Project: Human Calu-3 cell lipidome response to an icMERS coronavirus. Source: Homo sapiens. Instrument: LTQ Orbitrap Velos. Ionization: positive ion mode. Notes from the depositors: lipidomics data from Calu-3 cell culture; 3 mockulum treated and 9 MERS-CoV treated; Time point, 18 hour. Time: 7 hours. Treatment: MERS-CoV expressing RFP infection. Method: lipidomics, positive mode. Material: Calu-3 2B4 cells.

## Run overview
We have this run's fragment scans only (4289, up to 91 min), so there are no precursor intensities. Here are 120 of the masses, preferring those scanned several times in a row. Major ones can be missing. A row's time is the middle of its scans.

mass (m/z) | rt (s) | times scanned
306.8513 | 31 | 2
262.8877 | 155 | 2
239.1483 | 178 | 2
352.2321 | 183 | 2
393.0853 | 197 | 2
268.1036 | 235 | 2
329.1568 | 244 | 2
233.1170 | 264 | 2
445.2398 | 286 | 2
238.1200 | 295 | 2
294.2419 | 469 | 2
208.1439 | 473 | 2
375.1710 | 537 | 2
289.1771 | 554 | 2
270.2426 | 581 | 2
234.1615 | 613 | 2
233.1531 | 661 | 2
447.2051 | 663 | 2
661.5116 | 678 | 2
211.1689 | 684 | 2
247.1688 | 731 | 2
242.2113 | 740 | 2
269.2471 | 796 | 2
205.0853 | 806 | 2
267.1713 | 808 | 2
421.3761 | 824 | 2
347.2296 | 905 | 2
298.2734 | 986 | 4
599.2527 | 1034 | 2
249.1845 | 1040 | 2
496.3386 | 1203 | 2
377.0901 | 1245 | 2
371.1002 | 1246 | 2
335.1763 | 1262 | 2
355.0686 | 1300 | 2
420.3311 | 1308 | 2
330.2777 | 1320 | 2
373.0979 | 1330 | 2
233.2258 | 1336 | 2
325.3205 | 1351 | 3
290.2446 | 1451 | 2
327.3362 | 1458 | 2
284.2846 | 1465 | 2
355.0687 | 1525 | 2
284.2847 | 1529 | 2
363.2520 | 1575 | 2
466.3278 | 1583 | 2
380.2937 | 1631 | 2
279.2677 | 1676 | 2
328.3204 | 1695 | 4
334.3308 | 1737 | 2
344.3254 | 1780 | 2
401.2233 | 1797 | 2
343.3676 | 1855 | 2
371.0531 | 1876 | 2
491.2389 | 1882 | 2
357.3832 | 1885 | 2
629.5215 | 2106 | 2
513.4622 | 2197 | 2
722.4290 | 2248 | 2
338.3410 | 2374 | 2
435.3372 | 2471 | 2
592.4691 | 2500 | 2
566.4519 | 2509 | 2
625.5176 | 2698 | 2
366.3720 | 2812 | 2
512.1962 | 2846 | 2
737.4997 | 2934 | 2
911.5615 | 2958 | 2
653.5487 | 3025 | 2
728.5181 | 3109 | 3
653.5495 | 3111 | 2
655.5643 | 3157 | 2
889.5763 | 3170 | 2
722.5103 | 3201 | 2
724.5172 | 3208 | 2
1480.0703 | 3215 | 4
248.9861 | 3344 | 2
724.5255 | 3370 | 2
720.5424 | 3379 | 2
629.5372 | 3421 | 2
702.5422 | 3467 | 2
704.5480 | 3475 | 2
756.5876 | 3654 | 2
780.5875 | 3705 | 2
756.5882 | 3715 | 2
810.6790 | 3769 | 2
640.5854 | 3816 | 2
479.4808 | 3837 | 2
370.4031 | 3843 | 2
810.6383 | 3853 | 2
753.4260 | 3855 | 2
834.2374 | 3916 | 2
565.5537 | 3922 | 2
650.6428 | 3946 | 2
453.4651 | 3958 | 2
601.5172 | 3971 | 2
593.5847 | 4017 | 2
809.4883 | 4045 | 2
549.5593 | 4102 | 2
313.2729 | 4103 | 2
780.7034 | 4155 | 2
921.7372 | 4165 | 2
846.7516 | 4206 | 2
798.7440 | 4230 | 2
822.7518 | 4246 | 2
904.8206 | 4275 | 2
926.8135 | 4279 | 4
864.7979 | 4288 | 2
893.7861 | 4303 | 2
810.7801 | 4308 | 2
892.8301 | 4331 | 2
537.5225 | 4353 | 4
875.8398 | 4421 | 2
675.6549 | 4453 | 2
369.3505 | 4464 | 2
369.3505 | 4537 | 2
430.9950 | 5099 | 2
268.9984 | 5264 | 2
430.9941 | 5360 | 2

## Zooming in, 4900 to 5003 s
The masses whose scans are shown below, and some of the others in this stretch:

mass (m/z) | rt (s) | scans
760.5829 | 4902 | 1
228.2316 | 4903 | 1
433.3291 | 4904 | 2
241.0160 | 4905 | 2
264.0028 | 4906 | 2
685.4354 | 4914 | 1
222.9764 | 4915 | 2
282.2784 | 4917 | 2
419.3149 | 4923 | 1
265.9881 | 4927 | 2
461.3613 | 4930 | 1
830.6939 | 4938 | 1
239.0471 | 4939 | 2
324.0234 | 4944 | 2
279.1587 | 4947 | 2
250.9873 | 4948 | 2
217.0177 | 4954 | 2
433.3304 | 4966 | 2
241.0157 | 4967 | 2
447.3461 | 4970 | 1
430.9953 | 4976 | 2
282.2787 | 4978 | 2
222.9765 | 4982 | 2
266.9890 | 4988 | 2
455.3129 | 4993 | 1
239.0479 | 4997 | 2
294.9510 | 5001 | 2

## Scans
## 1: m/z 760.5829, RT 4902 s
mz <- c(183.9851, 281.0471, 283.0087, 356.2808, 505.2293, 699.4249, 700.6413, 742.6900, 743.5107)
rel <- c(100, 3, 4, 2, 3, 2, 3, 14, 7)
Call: Ion formula C42H83NO8P+; adduct and structure open. This scan alone may not settle the call. Some main peaks are unassigned, so the spectrum may be mixed.

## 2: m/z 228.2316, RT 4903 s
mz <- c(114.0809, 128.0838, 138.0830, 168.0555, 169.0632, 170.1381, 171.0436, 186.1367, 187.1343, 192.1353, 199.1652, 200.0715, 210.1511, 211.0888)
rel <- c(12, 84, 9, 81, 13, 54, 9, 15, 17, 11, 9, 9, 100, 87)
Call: Tentative composition C14H30NO+. Some main peaks are unassigned, so the spectrum may be mixed.

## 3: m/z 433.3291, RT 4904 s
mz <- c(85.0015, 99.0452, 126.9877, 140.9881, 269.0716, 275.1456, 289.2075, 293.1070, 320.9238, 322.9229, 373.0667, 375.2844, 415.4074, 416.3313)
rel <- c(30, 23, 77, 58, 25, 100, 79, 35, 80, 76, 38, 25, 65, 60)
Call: Tentative composition C27H45O4+. This scan alone may not settle the call. Some main peaks are unassigned, so the spectrum may be mixed.

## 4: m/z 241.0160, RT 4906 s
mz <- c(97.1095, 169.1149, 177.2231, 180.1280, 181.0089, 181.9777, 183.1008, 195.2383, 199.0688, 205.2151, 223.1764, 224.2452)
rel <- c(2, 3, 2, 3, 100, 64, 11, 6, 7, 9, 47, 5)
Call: Likely inorganic or metal-containing ion. This scan alone may not settle the call. (p = 0.71)

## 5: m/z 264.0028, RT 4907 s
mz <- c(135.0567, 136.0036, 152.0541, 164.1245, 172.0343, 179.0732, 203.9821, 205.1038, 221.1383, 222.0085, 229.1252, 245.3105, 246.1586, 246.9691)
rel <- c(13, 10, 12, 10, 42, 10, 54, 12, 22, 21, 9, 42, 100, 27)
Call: Tentative composition C4H12NO8P2+.

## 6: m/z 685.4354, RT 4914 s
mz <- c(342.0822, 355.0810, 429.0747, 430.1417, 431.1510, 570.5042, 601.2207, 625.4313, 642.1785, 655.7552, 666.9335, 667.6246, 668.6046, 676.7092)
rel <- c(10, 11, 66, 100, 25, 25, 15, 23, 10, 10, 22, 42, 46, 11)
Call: Ion formula C42H63NaO4P+; adduct and structure open. This ion alone may not settle the call.

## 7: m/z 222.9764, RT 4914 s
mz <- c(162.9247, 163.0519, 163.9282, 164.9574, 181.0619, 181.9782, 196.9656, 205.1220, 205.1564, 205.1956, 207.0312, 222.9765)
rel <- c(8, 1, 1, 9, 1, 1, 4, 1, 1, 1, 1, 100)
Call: Likely inorganic or metal-containing ion. (p = 0.80)

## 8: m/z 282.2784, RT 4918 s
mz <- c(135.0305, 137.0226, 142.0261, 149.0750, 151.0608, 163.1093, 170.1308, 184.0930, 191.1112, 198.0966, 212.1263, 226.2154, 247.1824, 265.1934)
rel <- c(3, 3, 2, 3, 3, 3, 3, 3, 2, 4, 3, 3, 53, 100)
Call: Ion formula C18H36NO+; adduct and structure open. This scan alone may not settle the call. Some main peaks are unassigned, so the spectrum may be mixed.

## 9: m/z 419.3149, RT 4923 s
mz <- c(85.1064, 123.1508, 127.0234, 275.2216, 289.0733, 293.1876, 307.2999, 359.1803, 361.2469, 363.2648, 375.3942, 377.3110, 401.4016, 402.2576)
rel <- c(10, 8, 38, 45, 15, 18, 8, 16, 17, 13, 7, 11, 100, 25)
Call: Tentative composition C26H43O4+. This scan alone may not settle the call.

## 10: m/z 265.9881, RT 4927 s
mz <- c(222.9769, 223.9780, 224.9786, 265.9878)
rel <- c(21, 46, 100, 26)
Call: Likely inorganic or metal-containing ion. (p = 0.80)

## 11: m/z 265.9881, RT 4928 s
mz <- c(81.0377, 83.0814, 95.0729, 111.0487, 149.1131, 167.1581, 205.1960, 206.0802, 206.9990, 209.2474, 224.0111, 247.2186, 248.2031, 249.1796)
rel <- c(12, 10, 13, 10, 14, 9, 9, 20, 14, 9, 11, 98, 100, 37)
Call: Likely inorganic or metal-containing ion. This scan alone may not settle the call. (p = 0.78)

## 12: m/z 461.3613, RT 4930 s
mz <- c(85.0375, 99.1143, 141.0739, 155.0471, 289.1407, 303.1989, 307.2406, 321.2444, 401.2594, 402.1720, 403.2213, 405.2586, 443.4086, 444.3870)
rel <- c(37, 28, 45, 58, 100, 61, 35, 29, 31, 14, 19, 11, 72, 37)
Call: Tentative composition C29H49O4+. This scan alone may not settle the call. Some main peaks are unassigned, so the spectrum may be mixed.

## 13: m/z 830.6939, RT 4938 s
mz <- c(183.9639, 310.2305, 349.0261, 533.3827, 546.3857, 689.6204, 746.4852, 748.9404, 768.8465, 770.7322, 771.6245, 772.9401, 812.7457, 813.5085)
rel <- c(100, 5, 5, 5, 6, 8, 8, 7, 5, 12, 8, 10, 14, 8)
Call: Tentatively the lipid PC O-40:1 (C48H96NO7P, [M+H]+). This scan alone may not settle the call. (p = 0.67).
Peak formulas, by exact mass: 771.6245 = C45H88O7P+ loss of C3H9N; 689.6204 = C41H86O5P+; 183.9639 = C2H3NO7P+

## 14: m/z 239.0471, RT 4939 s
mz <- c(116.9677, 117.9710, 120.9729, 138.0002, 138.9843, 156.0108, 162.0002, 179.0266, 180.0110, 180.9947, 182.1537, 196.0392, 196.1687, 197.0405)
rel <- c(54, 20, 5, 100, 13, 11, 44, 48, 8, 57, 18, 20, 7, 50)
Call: Likely inorganic or metal-containing ion. This scan alone may not settle the call. (p = 0.62)

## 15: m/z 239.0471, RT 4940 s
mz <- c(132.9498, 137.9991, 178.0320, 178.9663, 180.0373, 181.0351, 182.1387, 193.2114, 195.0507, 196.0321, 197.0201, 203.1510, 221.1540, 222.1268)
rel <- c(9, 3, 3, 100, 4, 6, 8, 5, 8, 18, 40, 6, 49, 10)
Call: Likely inorganic or metal-containing ion. This scan alone may not settle the call. (p = 0.57)

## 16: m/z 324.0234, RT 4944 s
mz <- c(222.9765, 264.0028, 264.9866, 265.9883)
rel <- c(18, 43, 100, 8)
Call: Mass differences fit C2H4O2 to 264.0028. Tentative formulas, best first: C11H12NNaO7P+, score 0.29; C6H16NO10P2+, score 0.10. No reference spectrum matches.

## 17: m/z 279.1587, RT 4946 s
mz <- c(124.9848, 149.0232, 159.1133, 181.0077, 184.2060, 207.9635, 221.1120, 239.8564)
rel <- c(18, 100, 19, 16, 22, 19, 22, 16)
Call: Ion C16H23O4+, likely [M+H]+ of C16H22O4; structure open.

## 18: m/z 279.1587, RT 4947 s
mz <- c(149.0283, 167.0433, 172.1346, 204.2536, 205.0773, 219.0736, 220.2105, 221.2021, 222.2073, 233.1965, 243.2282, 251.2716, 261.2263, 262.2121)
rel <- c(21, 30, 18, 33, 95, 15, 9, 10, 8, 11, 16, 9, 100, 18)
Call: Ion formula C16H23O4+; adduct and structure open. This scan alone may not settle the call. Some main peaks are unassigned, so the spectrum may be mixed.

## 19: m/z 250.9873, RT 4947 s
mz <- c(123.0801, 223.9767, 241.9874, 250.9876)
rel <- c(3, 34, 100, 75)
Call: Likely inorganic or metal-containing ion. (p = 0.80)

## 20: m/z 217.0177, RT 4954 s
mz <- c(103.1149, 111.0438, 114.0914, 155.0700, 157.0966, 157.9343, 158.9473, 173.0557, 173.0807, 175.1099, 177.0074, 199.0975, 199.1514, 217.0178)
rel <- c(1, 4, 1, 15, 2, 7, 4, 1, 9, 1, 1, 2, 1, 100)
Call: Fragments with one fitting formula: 111.0438 C6H7O2+. No confident formula. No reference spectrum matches.

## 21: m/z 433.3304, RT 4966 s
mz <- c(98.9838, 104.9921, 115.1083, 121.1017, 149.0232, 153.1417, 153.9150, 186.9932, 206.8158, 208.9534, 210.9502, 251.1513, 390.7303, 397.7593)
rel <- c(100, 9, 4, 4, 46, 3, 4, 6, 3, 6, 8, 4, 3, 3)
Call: Tentative composition C27H45O4+. This scan alone may not settle the call. Some main peaks are unassigned, so the spectrum may be mixed.

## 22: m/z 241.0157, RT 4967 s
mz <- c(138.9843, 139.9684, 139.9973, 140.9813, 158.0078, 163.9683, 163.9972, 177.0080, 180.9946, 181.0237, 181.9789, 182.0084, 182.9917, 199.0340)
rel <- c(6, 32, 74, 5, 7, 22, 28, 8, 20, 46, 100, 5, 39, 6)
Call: Reads as calcium adduct ion (CaC4H13N2O5S+). (p = 0.69)

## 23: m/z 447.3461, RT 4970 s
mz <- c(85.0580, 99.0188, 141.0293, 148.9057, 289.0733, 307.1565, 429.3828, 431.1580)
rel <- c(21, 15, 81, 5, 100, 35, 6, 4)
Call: Fragments with one fitting formula: 141.0293 C5H5N2O3+, 99.0188 C3H3N2O2+. No confident formula. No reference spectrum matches.

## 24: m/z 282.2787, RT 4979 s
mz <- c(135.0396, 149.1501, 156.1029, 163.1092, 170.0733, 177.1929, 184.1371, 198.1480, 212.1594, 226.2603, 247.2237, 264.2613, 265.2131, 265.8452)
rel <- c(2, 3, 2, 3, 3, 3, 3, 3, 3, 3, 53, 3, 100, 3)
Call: Tentative composition C18H36NO+. Some main peaks are unassigned, so the spectrum may be mixed.

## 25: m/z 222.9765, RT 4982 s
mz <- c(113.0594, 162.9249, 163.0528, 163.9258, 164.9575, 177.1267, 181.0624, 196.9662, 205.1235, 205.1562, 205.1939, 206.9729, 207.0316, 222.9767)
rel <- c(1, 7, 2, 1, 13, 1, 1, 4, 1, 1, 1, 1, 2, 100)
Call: Likely inorganic or metal-containing ion. (p = 0.80)

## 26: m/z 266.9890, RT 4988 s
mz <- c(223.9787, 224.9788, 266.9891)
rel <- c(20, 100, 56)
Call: Likely inorganic or metal-containing ion. (p = 0.80)

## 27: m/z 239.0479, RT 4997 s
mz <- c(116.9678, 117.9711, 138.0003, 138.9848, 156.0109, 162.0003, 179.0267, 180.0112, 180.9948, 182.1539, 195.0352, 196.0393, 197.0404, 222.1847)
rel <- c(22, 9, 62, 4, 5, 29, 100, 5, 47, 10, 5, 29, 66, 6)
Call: Likely inorganic or metal-containing ion. This scan alone may not settle the call. (p = 0.78)

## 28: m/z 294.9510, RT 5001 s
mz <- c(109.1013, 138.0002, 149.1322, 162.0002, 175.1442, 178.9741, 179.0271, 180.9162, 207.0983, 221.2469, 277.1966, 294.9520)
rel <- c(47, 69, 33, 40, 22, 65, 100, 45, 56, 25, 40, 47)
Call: No confident formula. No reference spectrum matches.

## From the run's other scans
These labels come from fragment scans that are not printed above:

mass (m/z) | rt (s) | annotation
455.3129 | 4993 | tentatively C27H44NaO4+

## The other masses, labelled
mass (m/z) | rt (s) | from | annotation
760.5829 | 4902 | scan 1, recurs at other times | probably C42H83NO8P+ (the spectrum may be mixed) (perhaps background, or a peak's tail)
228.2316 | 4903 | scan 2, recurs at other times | tentatively C14H30NO+ (the spectrum may be mixed) (perhaps background, or a peak's tail)
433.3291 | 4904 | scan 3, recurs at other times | tentatively C27H45O4+ (the spectrum may be mixed) (perhaps background, or a peak's tail)
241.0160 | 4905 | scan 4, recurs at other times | probably an inorganic or metal-containing ion (perhaps background, or a peak's tail)
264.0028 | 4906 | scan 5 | tentatively C4H12NO8P2+
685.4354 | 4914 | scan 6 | probably C42H63NaO4P+
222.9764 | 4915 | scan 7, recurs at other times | probably an inorganic or metal-containing ion (perhaps background, or a peak's tail)
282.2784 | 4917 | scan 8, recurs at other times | probably C18H36NO+ (the spectrum may be mixed) (perhaps background, or a peak's tail)
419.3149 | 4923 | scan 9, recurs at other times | tentatively C26H43O4+ (perhaps background, or a peak's tail)
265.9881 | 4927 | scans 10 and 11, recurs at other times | probably an inorganic or metal-containing ion (perhaps background, or a peak's tail)
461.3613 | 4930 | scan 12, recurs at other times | tentatively C29H49O4+ (the spectrum may be mixed) (perhaps background, or a peak's tail)
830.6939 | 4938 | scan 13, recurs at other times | tentatively PC O-40:1, C48H96NO7P [M+H]+ (perhaps background, or a peak's tail)
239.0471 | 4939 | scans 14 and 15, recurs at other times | probably an inorganic or metal-containing ion (perhaps background, or a peak's tail)
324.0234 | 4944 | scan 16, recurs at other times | not assigned (perhaps background, or a peak's tail)
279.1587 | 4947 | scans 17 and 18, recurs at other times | probably C16H22O4 [M+H]+ (perhaps background, or a peak's tail)
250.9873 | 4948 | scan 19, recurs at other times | probably an inorganic or metal-containing ion (perhaps background, or a peak's tail)
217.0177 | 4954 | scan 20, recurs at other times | not assigned (perhaps background, or a peak's tail)
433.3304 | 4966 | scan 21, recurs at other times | tentatively C27H45O4+ (the spectrum may be mixed) (perhaps background, or a peak's tail)
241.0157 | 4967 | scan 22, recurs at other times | probably a calcium adduct ion (perhaps background, or a peak's tail)
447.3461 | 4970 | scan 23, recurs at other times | not assigned (perhaps background, or a peak's tail)
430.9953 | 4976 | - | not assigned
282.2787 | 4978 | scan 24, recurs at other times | tentatively C18H36NO+ (the spectrum may be mixed) (perhaps background, or a peak's tail)
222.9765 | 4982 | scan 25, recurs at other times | probably an inorganic or metal-containing ion (perhaps background, or a peak's tail)
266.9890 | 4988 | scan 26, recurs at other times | probably an inorganic or metal-containing ion (perhaps background, or a peak's tail)
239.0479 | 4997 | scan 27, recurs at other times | probably an inorganic or metal-containing ion (perhaps background, or a peak's tail)
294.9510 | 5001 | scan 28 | not assigned